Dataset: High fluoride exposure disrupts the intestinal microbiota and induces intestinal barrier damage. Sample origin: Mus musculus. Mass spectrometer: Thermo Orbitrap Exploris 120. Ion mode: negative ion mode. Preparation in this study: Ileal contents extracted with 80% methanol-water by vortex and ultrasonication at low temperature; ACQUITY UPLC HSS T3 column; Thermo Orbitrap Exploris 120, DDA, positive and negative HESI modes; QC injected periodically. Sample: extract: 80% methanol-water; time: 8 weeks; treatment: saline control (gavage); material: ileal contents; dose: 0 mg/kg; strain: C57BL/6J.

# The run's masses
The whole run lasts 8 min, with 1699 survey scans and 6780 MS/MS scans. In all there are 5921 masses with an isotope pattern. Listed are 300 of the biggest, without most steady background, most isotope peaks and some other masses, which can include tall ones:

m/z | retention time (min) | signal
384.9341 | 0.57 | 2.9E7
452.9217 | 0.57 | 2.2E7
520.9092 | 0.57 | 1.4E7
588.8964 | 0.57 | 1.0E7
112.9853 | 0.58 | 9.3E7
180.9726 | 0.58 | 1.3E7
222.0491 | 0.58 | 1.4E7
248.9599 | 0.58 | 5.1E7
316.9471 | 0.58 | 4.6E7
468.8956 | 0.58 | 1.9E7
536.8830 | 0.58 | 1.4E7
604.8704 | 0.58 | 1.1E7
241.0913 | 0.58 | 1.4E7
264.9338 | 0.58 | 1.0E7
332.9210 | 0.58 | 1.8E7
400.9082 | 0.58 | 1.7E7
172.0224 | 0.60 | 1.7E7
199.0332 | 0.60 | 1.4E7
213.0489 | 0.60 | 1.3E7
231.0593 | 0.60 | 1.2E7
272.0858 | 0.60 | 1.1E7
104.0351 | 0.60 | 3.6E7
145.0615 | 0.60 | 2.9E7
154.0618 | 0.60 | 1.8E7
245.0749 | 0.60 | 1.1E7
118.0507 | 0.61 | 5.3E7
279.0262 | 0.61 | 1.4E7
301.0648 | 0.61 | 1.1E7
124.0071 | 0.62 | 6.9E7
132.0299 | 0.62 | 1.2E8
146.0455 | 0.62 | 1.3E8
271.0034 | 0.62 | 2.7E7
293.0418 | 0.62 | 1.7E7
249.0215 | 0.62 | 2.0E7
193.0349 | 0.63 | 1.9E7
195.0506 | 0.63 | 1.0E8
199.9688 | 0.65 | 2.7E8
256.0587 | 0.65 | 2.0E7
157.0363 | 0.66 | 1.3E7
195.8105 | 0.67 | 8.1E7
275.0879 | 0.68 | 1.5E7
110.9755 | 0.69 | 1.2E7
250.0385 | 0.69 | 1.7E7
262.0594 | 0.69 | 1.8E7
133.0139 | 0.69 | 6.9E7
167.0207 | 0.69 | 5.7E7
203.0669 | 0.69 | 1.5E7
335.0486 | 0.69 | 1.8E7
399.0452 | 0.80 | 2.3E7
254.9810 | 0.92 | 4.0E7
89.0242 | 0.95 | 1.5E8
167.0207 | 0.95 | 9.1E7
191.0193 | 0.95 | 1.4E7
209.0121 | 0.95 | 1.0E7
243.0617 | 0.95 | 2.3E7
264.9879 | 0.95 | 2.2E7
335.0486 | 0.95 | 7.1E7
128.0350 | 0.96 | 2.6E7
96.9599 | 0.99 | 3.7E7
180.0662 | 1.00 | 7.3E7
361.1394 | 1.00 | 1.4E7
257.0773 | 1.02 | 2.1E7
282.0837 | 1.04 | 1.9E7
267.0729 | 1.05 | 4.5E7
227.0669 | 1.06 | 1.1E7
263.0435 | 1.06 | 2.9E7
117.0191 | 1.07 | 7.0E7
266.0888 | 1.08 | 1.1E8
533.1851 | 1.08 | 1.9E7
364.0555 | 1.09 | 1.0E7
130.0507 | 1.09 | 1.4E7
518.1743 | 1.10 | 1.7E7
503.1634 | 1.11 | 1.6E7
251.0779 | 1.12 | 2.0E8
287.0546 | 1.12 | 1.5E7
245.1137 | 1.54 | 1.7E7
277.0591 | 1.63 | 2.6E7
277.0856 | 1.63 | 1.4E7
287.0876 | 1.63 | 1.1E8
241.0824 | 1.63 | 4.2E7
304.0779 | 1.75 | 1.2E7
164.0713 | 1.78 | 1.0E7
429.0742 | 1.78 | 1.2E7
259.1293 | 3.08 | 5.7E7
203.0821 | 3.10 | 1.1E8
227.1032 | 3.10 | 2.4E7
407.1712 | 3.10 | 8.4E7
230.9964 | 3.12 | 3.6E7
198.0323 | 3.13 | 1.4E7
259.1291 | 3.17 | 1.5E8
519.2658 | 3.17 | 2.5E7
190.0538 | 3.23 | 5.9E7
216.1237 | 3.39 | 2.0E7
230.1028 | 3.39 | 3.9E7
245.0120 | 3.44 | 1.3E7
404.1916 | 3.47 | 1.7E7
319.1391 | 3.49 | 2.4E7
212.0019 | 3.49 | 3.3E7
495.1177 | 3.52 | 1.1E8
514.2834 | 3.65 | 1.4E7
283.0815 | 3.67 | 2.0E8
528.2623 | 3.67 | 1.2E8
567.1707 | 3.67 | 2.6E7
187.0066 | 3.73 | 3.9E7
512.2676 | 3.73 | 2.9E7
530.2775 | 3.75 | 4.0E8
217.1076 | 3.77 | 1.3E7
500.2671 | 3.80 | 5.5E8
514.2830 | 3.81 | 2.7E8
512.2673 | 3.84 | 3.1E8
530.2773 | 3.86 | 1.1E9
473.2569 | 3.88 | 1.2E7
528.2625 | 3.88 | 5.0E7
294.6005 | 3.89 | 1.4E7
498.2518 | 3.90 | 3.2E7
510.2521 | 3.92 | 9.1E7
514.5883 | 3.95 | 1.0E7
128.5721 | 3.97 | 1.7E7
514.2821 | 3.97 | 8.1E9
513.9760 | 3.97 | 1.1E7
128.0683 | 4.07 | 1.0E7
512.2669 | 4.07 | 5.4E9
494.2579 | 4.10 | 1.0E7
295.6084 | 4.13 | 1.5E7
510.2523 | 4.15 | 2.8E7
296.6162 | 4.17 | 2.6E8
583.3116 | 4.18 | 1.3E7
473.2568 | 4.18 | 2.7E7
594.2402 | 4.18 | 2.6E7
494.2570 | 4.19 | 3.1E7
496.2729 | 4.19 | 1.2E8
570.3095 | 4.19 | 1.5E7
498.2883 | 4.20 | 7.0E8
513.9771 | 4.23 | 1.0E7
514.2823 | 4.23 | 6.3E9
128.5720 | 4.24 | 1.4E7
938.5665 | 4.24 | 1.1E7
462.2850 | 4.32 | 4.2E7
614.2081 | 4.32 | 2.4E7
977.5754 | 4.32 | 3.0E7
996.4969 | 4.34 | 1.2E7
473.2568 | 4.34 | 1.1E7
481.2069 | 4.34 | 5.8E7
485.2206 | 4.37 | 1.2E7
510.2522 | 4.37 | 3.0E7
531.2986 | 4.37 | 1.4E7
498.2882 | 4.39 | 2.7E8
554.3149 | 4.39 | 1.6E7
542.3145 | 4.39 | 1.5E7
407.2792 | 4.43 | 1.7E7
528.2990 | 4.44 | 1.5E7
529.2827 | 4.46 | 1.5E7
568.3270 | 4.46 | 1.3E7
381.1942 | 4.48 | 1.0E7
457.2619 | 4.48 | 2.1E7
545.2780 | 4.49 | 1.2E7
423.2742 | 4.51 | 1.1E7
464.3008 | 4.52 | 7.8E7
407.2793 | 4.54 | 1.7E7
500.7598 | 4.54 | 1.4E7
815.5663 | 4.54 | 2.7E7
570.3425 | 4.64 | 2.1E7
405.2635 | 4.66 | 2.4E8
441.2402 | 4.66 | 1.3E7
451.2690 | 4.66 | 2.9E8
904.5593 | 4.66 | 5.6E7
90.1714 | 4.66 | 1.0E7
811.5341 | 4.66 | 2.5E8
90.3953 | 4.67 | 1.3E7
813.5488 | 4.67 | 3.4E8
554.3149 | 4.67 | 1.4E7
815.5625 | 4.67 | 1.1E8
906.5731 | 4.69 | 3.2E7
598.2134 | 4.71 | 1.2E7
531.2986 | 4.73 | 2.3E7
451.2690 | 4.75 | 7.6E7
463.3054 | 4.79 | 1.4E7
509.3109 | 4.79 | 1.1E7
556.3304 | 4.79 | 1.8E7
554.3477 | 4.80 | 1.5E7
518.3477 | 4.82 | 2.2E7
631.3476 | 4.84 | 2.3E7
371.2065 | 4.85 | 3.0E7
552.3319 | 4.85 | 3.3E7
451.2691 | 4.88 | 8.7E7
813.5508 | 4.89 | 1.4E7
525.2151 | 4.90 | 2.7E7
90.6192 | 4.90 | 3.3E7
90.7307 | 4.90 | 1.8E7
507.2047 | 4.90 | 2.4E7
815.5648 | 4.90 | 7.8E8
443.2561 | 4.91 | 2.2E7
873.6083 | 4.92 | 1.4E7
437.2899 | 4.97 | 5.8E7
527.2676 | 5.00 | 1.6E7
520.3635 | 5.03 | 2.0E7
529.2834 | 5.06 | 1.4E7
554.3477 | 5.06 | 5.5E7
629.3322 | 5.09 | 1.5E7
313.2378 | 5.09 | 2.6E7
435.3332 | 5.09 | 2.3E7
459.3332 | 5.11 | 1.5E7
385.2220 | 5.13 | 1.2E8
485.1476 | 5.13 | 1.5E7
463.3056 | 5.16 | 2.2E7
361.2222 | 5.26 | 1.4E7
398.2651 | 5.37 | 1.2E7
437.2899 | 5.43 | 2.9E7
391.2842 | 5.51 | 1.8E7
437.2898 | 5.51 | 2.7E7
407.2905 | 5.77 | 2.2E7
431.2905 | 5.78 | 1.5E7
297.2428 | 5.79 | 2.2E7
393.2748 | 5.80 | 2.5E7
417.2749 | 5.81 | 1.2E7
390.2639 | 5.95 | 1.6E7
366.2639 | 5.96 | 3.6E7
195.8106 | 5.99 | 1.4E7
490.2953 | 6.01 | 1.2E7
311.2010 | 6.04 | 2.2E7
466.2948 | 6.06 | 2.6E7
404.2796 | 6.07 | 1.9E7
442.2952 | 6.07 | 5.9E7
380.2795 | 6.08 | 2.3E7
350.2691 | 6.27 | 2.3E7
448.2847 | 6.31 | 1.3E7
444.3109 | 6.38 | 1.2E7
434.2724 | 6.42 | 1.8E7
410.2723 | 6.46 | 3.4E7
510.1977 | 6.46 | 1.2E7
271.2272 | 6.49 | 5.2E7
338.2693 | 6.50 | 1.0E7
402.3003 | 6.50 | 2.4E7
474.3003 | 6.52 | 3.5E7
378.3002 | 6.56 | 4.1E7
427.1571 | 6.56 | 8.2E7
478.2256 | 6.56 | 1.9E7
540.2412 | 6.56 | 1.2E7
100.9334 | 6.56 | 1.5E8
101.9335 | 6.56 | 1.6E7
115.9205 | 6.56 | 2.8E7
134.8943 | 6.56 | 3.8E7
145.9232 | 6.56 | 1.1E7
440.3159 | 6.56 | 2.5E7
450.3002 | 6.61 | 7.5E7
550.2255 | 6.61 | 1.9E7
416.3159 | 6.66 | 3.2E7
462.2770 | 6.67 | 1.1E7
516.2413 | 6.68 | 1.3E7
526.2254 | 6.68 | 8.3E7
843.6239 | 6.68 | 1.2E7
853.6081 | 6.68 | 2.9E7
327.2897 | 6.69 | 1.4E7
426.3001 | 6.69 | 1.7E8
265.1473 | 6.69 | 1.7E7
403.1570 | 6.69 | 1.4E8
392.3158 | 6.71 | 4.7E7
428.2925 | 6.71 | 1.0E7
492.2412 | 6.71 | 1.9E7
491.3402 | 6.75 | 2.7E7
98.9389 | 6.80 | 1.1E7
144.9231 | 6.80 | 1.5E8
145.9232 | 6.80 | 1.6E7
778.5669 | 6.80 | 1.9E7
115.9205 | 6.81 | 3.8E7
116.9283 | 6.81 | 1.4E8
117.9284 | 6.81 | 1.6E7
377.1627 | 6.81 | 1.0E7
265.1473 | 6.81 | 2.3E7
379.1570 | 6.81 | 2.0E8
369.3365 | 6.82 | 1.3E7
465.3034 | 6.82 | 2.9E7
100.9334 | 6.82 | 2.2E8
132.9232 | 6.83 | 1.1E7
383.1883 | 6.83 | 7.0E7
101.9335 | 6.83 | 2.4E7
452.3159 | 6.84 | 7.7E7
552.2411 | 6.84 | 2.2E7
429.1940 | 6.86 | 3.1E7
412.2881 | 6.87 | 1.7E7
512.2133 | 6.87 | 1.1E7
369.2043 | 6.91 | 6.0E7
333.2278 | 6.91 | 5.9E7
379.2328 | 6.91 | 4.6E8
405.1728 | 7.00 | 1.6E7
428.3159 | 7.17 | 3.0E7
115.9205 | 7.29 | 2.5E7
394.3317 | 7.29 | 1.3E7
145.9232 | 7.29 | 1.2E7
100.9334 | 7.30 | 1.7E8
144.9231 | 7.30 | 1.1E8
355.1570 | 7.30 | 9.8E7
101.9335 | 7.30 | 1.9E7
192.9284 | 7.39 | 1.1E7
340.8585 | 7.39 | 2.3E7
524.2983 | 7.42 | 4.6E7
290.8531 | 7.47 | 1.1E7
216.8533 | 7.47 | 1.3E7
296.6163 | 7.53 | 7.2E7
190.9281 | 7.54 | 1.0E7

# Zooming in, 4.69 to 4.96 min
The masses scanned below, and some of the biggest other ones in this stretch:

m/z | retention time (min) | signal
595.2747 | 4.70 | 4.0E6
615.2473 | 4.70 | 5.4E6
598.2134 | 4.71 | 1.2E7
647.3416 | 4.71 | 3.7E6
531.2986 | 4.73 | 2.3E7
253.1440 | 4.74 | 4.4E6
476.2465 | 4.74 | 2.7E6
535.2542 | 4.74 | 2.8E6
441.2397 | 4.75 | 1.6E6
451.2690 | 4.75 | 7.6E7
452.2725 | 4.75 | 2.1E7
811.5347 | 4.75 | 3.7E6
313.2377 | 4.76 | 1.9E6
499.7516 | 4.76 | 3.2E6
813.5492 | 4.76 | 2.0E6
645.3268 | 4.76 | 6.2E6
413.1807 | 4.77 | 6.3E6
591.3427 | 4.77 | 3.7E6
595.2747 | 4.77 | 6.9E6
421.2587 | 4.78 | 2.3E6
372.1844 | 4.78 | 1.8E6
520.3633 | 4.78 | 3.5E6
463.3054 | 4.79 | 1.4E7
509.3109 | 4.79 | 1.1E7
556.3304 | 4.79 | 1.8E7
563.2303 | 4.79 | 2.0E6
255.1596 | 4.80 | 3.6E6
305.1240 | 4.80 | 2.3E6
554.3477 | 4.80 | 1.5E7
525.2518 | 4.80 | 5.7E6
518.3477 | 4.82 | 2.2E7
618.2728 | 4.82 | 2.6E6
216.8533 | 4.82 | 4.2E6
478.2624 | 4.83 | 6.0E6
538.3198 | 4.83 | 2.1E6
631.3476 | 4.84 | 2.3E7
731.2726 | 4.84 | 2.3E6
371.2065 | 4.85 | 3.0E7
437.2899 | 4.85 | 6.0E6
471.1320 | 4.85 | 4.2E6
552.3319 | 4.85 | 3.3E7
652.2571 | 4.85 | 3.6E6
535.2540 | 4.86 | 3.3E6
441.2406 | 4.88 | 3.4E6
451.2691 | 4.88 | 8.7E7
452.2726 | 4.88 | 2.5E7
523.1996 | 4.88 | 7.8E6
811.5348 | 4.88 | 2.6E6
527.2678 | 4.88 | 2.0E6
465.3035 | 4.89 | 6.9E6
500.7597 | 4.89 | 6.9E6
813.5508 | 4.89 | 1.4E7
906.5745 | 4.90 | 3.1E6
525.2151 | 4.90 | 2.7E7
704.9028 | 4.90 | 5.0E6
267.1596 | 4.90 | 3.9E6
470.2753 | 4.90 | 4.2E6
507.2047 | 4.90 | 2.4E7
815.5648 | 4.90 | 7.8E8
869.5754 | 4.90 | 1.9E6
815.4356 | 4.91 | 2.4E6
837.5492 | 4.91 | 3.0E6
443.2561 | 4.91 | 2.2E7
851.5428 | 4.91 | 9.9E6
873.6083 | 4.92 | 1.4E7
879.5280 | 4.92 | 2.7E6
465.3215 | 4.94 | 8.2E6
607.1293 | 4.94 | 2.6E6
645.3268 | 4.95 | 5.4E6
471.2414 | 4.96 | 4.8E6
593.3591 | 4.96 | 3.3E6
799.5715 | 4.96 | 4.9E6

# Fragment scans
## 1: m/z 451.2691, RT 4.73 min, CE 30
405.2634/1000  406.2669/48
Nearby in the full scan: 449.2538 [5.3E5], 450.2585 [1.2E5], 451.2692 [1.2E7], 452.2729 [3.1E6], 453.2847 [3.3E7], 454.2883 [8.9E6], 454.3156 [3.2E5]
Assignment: Composition C25H39O7-; not identified further. Confidence 1.00.
Peak formulas, by exact mass:
  m/z 405.2634 C24H37O5-

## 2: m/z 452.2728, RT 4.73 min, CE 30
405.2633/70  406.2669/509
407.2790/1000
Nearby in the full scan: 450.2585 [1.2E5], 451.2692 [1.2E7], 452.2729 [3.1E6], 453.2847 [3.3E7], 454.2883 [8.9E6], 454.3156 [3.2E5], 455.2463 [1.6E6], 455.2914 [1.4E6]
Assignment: Composition C25H39O7-; not identified further. What was isolated is the M+1 isotope of that ion. Confidence 0.98.

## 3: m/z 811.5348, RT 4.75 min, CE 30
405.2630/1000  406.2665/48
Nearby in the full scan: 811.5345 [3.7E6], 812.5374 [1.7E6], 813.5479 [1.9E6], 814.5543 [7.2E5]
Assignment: Appears at about the same time as scan 1, and the two masses fit one molecule, C24H38O5, as [M+HCOO]- there and [2M-H]- here. That would make the ion C48H75O10-.
Peak formulas, by exact mass:
  m/z 405.2630 C24H37O5-

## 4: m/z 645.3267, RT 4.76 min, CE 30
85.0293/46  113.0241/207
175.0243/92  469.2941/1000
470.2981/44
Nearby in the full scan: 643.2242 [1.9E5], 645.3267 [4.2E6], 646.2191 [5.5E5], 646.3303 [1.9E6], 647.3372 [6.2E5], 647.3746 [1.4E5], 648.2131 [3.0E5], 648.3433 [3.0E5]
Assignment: C35H49O11-; most likely C35H50O11 as [M-H]-. No structure assigned. Confidence 0.94.
Peak formulas, by exact mass:
  m/z 85.0293 C4H5O2-
  m/z 113.0241 C5H5O3-
  m/z 175.0243 C6H7O6-
  m/z 469.2941 C29H41O5-

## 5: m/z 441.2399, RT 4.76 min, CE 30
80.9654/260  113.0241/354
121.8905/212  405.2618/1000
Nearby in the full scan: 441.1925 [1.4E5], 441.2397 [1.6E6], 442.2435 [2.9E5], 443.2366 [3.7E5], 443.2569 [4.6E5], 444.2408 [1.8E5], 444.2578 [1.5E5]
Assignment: Elutes with scan 1, and together they fit one molecule, C24H38O5, as [M+HCOO]- there and [M+Cl]- here. That would make the ion C24H38ClO5-.

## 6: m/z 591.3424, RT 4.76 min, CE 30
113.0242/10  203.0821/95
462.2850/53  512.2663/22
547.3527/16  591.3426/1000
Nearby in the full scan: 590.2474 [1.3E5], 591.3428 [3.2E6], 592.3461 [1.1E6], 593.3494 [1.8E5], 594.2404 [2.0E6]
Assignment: C35H47N2O6-; most likely C35H48N2O6 as [M-H]-. No structure assigned. Confidence 0.99.
Possible structures for C35H48N2O6 [M-H]- (probability):
  10% CC(CCC(=O)NC(Cc1c[nH]c2ccccc12)C(=O)O)C1CCC2C3C(O)CC4CC(O)CCC4(C)C3CC(=O)C12C (in silico)
  3% CC(CCC(=O)NC(Cc1c[nH]c2ccccc12)C(=O)O)C1CCC2C3C(=O)C(O)C4CC(O)CCC4(C)C3CCC12C (in silico)
  87% other
Peak formulas, by exact mass:
  m/z 113.0242 C5H5O3-
  m/z 203.0821 C11H11N2O2-
  m/z 462.2850 C26H40NO6-
  m/z 512.2663 C32H36N2O4-•
  m/z 547.3527 C34H47N2O4-
  m/z 591.3426 precursor

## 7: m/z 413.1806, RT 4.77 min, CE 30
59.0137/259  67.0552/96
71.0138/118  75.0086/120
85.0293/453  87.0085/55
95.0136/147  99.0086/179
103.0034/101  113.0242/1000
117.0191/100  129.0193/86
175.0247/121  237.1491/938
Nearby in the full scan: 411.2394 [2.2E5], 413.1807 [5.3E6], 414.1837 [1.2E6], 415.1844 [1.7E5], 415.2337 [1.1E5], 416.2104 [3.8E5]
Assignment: C20H29O9-; most likely C20H30O9 as [M-H]-. No structure assigned. Confidence 0.98.
Peak formulas, by exact mass:
  m/z 59.0137 C2H3O2-
  m/z 67.0552 C5H7-
  m/z 71.0138 C3H3O2-
  m/z 75.0086 C2H3O3-
  m/z 85.0293 C4H5O2-
  m/z 87.0085 C3H3O3-
  m/z 95.0136 C5H3O2-
  m/z 99.0086 C4H3O3-
  m/z 103.0034 C3H3O4-
  m/z 113.0242 C5H5O3-
  m/z 117.0191 C4H5O4-
  m/z 129.0193 C5H5O4-
  m/z 175.0247 C6H7O6-
  m/z 237.1491 C14H21O3-

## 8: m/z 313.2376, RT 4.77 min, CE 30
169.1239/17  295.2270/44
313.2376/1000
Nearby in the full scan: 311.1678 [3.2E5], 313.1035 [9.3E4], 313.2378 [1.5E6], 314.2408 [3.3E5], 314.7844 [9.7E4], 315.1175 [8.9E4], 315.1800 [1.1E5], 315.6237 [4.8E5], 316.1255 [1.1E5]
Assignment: Tentatively the lipid FA 18:1;O2 (C18H34O4, [M-H]-). This scan alone may not settle the call. Confidence 0.62.
Peak formulas, by exact mass:
  m/z 169.1239 C10H17O2-
  m/z 295.2270 C18H31O3-
  m/z 313.2376 precursor

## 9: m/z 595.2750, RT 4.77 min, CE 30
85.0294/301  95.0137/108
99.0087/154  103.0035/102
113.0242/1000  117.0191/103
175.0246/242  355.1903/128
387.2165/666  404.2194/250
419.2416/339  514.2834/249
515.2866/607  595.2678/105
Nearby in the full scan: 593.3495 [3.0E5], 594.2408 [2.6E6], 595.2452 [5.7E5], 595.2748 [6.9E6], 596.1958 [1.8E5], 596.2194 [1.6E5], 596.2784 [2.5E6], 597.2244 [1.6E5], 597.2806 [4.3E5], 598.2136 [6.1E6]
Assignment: C30H43O12-; most likely C30H44O12 as [M-H]-. No structure assigned. Confidence 0.99.
Peak formulas, by exact mass:
  m/z 85.0294 C4H5O2-
  m/z 95.0137 C5H3O2-
  m/z 99.0087 C4H3O3-
  m/z 103.0035 C3H3O4-
  m/z 113.0242 C5H5O3-
  m/z 117.0191 C4H5O4-
  m/z 175.0246 C6H7O6-
  m/z 355.1903 C22H27O4-
  m/z 387.2165 C23H31O5-
  m/z 404.2194 C23H32O6-•
  m/z 595.2678 precursor

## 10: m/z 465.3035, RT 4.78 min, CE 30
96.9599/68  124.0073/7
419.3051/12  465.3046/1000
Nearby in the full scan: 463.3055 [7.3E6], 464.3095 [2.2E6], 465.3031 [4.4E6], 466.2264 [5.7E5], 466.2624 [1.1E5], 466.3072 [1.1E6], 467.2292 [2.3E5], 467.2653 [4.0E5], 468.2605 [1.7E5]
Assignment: [M-H]- of C27H46O4S; a weak lead is cholesterol sulfate, CC(C)CCCC(C)C1CCC2C3CC=C4CC(OS(=O)(=O)O)CCC4(C)C3CCC12C or something close to it. Confidence 0.52.
Possible structures for C27H46O4S [M-H]- (probability):
  36% cholesterol sulfate, CC(C)CCCC(C)C1CCC2C3CC=C4CC(OS(=O)(=O)O)CCC4(C)C3CCC12C
  14% CC(C)CCCC(C)C1CCC2C3CC=C4C(OS(=O)(=O)O)CCCC4(C)C3CCC12C
  9% CC(CCC(C)(C)C)C1CCC2C3CC=C4CC(OS(=O)(=O)O)CCC4(C)C3CCC12C
  6% CC(C)CCCC(C)C1CC2C3CC=C4CC(OS(=O)(=O)O)CCC4(C)C3CCC2(C)C1
  4% CC(C)CCCC(C)C1CCC2C3CC=C4CCCC(OS(=O)(=O)O)C4(C)C3CCC12C
  31% other
Peak formulas, by exact mass:
  m/z 96.9599 HO4S-
  m/z 465.3046 precursor

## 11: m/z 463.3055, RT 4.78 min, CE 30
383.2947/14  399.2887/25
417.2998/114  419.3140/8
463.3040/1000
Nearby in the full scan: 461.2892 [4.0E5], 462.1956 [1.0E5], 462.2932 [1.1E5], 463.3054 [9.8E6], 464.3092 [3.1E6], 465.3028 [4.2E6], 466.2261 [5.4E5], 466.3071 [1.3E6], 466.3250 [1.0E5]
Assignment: Composition C27H43O6-; not identified further. Confidence 1.00. Class: Steroids and steroid derivatives.
Peak formulas, by exact mass:
  m/z 383.2947 C26H39O2-
  m/z 399.2887 C26H39O3-
  m/z 417.2998 C26H41O4-
  m/z 463.3040 precursor

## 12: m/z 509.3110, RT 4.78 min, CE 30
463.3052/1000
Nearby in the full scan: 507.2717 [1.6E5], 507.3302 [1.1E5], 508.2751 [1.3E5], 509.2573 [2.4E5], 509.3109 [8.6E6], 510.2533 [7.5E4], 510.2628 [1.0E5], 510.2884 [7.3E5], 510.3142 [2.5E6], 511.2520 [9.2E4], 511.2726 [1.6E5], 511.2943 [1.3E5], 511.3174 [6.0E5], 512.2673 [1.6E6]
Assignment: Composition C28H45O8-; not identified further. Confidence 0.99.
Peak formulas, by exact mass:
  m/z 463.3052 C27H43O6-

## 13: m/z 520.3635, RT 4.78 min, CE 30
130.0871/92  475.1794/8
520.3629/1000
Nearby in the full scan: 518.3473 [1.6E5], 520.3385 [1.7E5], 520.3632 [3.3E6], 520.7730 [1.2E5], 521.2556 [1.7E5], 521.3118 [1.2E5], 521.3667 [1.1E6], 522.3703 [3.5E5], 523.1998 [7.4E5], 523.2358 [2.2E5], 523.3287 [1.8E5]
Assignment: C30H50NO6-; most likely C30H51NO6 as [M-H]-. No structure assigned. Confidence 0.91. Class: Steroids and steroid derivatives. This scan alone may not settle the call.
Possible structures for C30H51NO6 [M-H]- (probability):
  16% Leucocholic acid, CC(C)CC(NC(=O)CCC(C)C1CCC2C3C(O)CC4CC(O)CCC4(C)C3CC(O)C12C)C(=O)O
  4% CC(C)CC(NC(=O)CCC(C)C1CCC2C3C(O)C(O)C4CC(O)CCC4(C)C3CCC12C)C(=O)O (in silico)
  3% CC(CCC(=O)NCCCCCC(=O)O)C1CCC2C3C(O)CC4CC(O)CCC4(C)C3CC(O)C12C
  3% Ile-CA, CCC(C)C(NC(=O)CCC(C)C1CCC2C3C(O)CC4CC(O)CCC4(C)C3CC(O)C12C)C(=O)O
  74% other
Peak formulas, by exact mass:
  m/z 130.0871 C6H12NO2-
  m/z 520.3629 precursor

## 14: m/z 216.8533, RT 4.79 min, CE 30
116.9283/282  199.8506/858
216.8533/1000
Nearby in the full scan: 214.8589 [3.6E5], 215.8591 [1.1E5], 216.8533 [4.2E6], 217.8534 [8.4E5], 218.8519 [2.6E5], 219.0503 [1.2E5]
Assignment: Likely inorganic or metal-containing ion. Confidence 0.80.

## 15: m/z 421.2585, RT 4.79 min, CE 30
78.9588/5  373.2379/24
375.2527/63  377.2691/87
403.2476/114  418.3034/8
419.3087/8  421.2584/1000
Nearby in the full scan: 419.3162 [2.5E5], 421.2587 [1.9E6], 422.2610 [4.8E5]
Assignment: Composition C24H37O6-; not identified further. Confidence 0.99.
Peak formulas, by exact mass:
  m/z 373.2379 C23H33O4-
  m/z 375.2527 C23H35O4-
  m/z 377.2691 C23H37O4-
  m/z 403.2476 C24H35O5-
  m/z 421.2584 precursor

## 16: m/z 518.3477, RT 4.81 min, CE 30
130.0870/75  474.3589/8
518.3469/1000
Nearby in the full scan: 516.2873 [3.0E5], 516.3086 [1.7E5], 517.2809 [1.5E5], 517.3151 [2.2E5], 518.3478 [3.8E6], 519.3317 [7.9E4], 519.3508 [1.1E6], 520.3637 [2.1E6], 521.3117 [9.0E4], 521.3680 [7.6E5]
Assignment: C30H48NO6-; most likely C30H49NO6 as [M-H]-. No structure assigned. Confidence 0.98. Class: Steroids and steroid derivatives.
Peak formulas, by exact mass:
  m/z 130.0870 C6H12NO2-
  m/z 474.3589 C29H48NO4-
  m/z 518.3469 precursor

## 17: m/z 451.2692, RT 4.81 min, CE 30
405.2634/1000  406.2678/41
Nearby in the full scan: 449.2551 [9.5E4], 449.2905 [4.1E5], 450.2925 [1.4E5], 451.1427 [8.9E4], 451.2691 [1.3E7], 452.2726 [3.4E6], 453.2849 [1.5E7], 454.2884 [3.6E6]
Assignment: Composition C25H39O7-; not identified further. Confidence 1.00.
Peak formulas, by exact mass:
  m/z 405.2634 C24H37O5-

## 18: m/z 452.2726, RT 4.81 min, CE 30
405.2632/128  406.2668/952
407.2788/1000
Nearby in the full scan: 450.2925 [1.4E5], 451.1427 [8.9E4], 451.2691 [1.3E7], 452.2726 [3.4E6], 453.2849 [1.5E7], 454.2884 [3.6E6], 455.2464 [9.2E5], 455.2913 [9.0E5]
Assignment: Composition C25H39O7-; not identified further. Confidence 0.98. Class: Steroids and steroid derivatives. What was isolated is the M+1 isotope of that ion.

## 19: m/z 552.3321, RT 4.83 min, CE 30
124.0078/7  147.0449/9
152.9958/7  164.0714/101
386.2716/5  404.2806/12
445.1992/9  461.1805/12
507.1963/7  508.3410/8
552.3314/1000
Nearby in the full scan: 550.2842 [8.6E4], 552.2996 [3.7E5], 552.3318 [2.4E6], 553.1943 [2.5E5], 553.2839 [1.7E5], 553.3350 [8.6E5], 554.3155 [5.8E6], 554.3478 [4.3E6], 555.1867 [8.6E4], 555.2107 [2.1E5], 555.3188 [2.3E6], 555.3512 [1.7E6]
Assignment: C33H46NO6-; most likely C33H47NO6 as [M-H]-. No structure assigned. Confidence 0.98.
Possible structures for C33H47NO6 [M-H]- (probability):
  12% CC(CCC(=O)NC(Cc1ccccc1)C(=O)O)C1CCC2C3C(=O)C(O)C4CC(O)CCC4(C)C3CCC12C (in silico)
  9% CC(CCC(=O)NC(Cc1ccccc1)C(=O)O)C1CCC2C3C(O)CC4CC(O)CCC4(C)C3CC(=O)C12C (in silico)
  79% other
Peak formulas, by exact mass:
  m/z 147.0449 C9H7O2-
  m/z 164.0714 C9H10NO2-
  m/z 404.2806 C24H38NO4-
  m/z 508.3410 C32H46NO4-
  m/z 552.3314 precursor

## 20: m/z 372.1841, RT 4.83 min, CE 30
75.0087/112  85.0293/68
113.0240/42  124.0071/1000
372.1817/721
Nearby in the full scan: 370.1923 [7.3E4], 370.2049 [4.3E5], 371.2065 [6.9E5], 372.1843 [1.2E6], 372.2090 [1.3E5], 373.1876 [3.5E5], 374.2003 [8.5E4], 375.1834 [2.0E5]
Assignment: Formula candidates: C18H30NO5S-, score 0.84. Top candidate: [M-H]- of C18H31NO5S. Under C18H30NO5S-: assigned ions: 124.0071 C2H6NO3S-, 113.0240 C5H5O3-, 85.0293 C4H5O2-, 75.0087 C2H3O3-.

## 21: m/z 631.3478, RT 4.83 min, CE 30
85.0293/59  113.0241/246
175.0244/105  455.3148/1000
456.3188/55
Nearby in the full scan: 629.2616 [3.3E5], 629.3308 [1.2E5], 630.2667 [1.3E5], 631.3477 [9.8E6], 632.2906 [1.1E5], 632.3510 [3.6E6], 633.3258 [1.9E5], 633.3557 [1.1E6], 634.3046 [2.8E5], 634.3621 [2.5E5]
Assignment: C35H51O10-; most likely C35H52O10 as [M-H]-. No structure assigned. Confidence 0.89.
Peak formulas, by exact mass:
  m/z 85.0293 C4H5O2-
  m/z 113.0241 C5H5O3-
  m/z 175.0244 C6H7O6-
  m/z 455.3148 C29H43O4-

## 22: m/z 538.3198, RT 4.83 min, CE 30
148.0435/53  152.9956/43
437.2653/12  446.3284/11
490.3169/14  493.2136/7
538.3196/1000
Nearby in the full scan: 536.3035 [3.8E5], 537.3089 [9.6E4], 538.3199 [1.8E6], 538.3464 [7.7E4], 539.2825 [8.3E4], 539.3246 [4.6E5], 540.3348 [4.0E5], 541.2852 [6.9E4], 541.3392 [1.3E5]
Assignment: [M-H]- of C29H49NO6S; probably Met-CA, CSCCC(NC(=O)CCC(C)C1CCC2C3C(O)CC4CC(O)CCC4(C)C3CC(O)C12C)C(=O)O or a near isomer.

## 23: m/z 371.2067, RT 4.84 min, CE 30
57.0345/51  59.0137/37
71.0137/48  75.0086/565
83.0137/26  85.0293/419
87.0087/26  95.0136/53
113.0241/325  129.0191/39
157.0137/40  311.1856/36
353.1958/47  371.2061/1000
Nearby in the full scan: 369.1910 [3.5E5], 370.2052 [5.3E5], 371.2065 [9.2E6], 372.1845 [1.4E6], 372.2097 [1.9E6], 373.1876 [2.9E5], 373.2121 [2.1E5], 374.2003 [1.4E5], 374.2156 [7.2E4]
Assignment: Composition C19H31O7-; not identified further. Confidence 1.00.
Peak formulas, by exact mass:
  m/z 57.0345 C3H5O-
  m/z 59.0137 C2H3O2-
  m/z 71.0137 C3H3O2-
  m/z 75.0086 C2H3O3-
  m/z 83.0137 C4H3O2-
  m/z 85.0293 C4H5O2-
  m/z 87.0087 C3H3O3-
  m/z 95.0136 C5H3O2-
  m/z 113.0241 C5H5O3-
  m/z 129.0191 C5H5O4-
  m/z 157.0137 C6H5O5-
  m/z 311.1856 C17H27O5-
  m/z 353.1958 C19H29O6-
  m/z 371.2061 precursor

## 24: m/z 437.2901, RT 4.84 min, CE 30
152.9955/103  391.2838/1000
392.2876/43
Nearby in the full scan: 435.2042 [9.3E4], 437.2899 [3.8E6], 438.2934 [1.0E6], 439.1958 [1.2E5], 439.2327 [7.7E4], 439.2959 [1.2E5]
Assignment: Composition C25H41O6-; not identified further. Confidence 1.00.
Peak formulas, by exact mass:
  m/z 391.2838 C24H39O4-

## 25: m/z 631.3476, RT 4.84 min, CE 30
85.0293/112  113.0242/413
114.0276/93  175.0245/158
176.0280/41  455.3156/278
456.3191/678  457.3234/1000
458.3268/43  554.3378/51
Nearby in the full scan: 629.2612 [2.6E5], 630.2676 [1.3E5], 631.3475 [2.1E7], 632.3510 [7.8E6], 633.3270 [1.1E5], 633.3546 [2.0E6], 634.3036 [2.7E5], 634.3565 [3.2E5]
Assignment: C35H51O10-; most likely C35H52O10 as [M-H]-. No structure assigned. Much of the strong signal is not assigned to this ion.

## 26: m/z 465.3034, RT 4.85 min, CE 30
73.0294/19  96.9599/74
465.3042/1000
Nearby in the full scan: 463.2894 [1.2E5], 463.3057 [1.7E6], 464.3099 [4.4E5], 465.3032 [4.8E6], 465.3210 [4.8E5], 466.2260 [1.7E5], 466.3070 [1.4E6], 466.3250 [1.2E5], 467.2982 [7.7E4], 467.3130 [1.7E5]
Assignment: [M-H]- of C27H46O4S; probably cholesterol sulfate, CC(C)CCCC(C)C1CCC2C3CC=C4CC(OS(=O)(=O)O)CCC4(C)C3CCC12C or a near isomer. Confidence 0.83. Class: Steroids and steroid derivatives.
Possible structures for C27H46O4S [M-H]- (probability):
  42% cholesterol sulfate, CC(C)CCCC(C)C1CCC2C3CC=C4CC(OS(=O)(=O)O)CCC4(C)C3CCC12C
  4% CC(CCC(C)(C)C)C1CCC2C3CC=C4CC(OS(=O)(=O)O)CCC4(C)C3CCC12C
  3% CC(C)CCCC(C)C1CC2C3CC=C4CC(OS(=O)(=O)O)CCC4(C)C3CCC2(C)C1
  3% CC(C)CCCC(C)C1CCC2C3CC=C4CCCC(OS(=O)(=O)O)C4(C)C3CCC12C
  48% other
Peak formulas, by exact mass:
  m/z 73.0294 C3H5O2-
  m/z 96.9599 HO4S-
  m/z 465.3042 precursor

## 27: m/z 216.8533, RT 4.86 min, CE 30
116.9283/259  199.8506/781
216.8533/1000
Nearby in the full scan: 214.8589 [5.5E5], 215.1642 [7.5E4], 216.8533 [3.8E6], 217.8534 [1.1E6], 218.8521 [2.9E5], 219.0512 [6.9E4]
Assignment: Likely inorganic or metal-containing ion. Confidence 0.80.

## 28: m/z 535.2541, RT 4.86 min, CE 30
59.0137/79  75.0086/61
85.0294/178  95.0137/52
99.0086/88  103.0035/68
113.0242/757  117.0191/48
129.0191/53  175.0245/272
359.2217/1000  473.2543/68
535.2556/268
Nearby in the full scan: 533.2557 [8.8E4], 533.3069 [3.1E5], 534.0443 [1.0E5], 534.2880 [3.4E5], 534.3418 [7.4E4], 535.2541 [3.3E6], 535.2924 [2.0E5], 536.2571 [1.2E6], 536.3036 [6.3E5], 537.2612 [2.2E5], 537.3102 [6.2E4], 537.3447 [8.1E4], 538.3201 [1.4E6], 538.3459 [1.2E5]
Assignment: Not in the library, but it fragments like estradiol 3-glucuronide (CC12CCC3c4ccc(OC5OC(C(=O)O)C(O)C(O)C5O)cc4CCC3C1CCC2O) offset by +88.0524 = +C4H8O2. Ion C28H39O10-, neutral C28H40O10.
Peak formulas, by exact mass:
  m/z 59.0137 C2H3O2-
  m/z 75.0086 C2H3O3-
  m/z 85.0294 C4H5O2-
  m/z 95.0137 C5H3O2-
  m/z 99.0086 C4H3O3-
  m/z 103.0035 C3H3O4-
  m/z 113.0242 C5H5O3-
  m/z 117.0191 C4H5O4-
  m/z 129.0191 C5H5O4-
  m/z 175.0245 C6H7O6-
  m/z 359.2217 C22H31O4-
  m/z 535.2556 precursor

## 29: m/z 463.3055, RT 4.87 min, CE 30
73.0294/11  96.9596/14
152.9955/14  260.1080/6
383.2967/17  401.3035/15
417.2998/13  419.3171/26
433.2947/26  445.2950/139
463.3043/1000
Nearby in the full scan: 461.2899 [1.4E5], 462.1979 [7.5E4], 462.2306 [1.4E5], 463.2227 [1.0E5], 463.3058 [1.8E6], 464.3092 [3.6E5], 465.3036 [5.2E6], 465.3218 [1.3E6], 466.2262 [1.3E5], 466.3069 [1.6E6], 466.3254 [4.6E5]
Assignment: Appears at about the same time as scan 12, which has this ion among its fragments, so it may be a piece formed before the scan. From this scan alone: Composition C27H43O6-; not identified further. Confidence 0.99.
Peak formulas, by exact mass:
  m/z 73.0294 C3H5O2-
  m/z 417.2998 C26H41O4-
  m/z 433.2947 C26H41O5-
  m/z 445.2950 C27H41O5-
  m/z 463.3043 precursor

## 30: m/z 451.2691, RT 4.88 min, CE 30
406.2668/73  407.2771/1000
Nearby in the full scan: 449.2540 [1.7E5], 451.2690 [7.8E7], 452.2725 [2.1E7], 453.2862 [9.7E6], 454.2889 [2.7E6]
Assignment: Ion formula probably C25H39O7-. Another ion of the same compound would help confirm this.

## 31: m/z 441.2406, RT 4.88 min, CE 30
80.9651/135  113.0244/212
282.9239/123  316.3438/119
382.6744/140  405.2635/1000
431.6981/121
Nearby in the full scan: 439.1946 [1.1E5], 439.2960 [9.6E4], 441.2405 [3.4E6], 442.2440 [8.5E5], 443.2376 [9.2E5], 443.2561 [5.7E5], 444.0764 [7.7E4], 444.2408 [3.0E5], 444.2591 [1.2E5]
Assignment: Appears at about the same time as scan 17, and together they fit one molecule, C24H38O5, as [M+HCOO]- there and [M+Cl]- here. The ion is then C24H38ClO5-.
Peak formulas, by exact mass:
  m/z 113.0244 C5H5O3-
  m/z 405.2635 C24H37O5-

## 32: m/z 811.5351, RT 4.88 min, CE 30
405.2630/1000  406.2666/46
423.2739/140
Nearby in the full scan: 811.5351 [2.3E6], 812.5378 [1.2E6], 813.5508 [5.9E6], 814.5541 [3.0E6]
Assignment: Comes out with scan 31, and together they fit one molecule, C24H38O5, as [M+Cl]- there and [2M-H]- here. So this ion is probably C48H75O10-.
Peak formulas, by exact mass:
  m/z 405.2630 C24H37O5-
  m/z 423.2739 C24H39O6-

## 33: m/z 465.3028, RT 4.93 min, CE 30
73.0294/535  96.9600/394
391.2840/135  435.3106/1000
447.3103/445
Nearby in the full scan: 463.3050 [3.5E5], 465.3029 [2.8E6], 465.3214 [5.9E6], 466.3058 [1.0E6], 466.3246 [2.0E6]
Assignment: Composition C27H45O4S-; not identified further. This scan alone may not settle the call. The spectrum may be mixed.

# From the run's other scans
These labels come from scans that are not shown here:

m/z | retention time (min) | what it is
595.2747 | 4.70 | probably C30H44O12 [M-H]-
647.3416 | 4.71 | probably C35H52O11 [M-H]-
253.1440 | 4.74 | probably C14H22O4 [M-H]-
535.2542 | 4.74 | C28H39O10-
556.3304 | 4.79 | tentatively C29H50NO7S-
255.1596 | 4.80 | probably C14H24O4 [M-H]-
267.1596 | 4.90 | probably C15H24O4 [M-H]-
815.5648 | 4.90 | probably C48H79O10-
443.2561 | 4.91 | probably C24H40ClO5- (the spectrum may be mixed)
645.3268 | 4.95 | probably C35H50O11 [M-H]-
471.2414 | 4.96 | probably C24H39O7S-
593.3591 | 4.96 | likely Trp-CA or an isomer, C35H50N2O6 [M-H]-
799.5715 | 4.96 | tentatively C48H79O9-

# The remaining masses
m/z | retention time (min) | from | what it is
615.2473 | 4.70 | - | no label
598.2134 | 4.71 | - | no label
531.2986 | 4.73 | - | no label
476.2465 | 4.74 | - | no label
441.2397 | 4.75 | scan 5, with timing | probably [M+Cl]- of the molecule that gives 451.2690 (C24H38O5)
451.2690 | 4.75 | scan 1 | C25H39O7-, which with 441.2397 and 811.5347 fits [M+HCOO]- of C24H38O5
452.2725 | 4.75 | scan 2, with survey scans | probably an isotope peak of 451.2690
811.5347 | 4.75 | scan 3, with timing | probably [2M-H]- of the molecule that gives 451.2690 (C24H38O5)
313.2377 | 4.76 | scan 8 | tentatively FA 18:1;O2, C18H34O4 [M-H]-
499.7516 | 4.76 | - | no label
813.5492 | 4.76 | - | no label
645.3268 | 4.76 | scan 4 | probably C35H50O11 [M-H]-
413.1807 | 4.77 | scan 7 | probably C20H30O9 [M-H]-
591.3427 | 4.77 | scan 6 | probably C35H48N2O6 [M-H]-
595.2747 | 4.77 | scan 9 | probably C30H44O12 [M-H]-
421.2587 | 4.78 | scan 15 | C24H37O6-
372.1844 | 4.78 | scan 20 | no label
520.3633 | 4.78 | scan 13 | probably C30H51NO6 [M-H]-
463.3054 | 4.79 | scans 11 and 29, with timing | C27H43O6-, probably an in-source fragment of the molecule that gives 509.3109 (C28H45O8-)
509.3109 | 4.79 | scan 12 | C28H45O8-
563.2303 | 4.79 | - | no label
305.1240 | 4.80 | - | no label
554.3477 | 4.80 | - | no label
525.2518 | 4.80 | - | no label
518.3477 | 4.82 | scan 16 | probably C30H49NO6 [M-H]-
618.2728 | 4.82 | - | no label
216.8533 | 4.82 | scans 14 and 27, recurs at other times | probably an inorganic or metal-containing ion (perhaps background, or a peak's tail)
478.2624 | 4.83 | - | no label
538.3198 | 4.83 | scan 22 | likely Met-CA or an isomer, C29H49NO6S [M-H]-
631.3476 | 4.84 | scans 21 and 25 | probably C35H52O10 [M-H]-
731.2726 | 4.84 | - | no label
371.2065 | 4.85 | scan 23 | C19H31O7-
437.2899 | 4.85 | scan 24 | C25H41O6-
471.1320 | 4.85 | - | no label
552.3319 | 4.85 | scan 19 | probably C33H47NO6 [M-H]-
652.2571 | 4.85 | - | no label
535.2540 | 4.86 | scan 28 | C28H39O10-
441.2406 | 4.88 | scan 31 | probably C24H38O5 [M+Cl]-
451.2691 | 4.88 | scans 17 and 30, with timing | probably [M+HCOO]- of the molecule that gives 441.2406 (C24H38O5)
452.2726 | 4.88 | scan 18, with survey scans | probably an isotope peak of 451.2691
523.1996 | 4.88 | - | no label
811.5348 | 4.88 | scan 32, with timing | probably [2M-H]- of the molecule that gives 441.2406 (C24H38O5)
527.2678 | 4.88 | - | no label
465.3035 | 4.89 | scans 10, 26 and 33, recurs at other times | likely cholesterol sulfate or an isomer, C27H46O4S [M-H]- (perhaps background, or a peak's tail)
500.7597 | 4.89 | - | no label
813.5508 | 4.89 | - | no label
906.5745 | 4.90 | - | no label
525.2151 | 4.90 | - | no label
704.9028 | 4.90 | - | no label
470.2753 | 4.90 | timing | probably [M+NO3]- of the molecule that gives 443.2561 (C24H40O5)
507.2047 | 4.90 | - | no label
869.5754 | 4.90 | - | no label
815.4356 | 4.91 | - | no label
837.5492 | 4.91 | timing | probably [M+Na-2H]- of the molecule that gives 815.5648 (C48H80O10)
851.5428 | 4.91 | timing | probably [M+Cl]- of the molecule that gives 815.5648 (C48H80O10)
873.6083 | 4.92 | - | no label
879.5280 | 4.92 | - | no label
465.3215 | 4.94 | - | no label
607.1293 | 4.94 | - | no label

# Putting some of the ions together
- At 4.75 min, 3 masses probably come from one molecule, C24H38O5: 451.2690 [M+HCOO]-, 441.2397 [M+Cl]- and 811.5347 [2M-H]-.
- At 4.88 min, 3 masses probably come from one molecule, C24H38O5: 441.2406 [M+Cl]-, 451.2691 [M+HCOO]- and 811.5348 [2M-H]-.
- At 4.90 min, 3 masses probably come from one molecule, C48H80O10: 815.5648 [M-H]-, 851.5428 [M+Cl]- and 837.5492 [M+Na-2H]-.
- At 4.91 min, 2 masses probably come from one molecule, C24H40O5: 443.2561 [M+Cl]- and 470.2753 [M+NO3]-.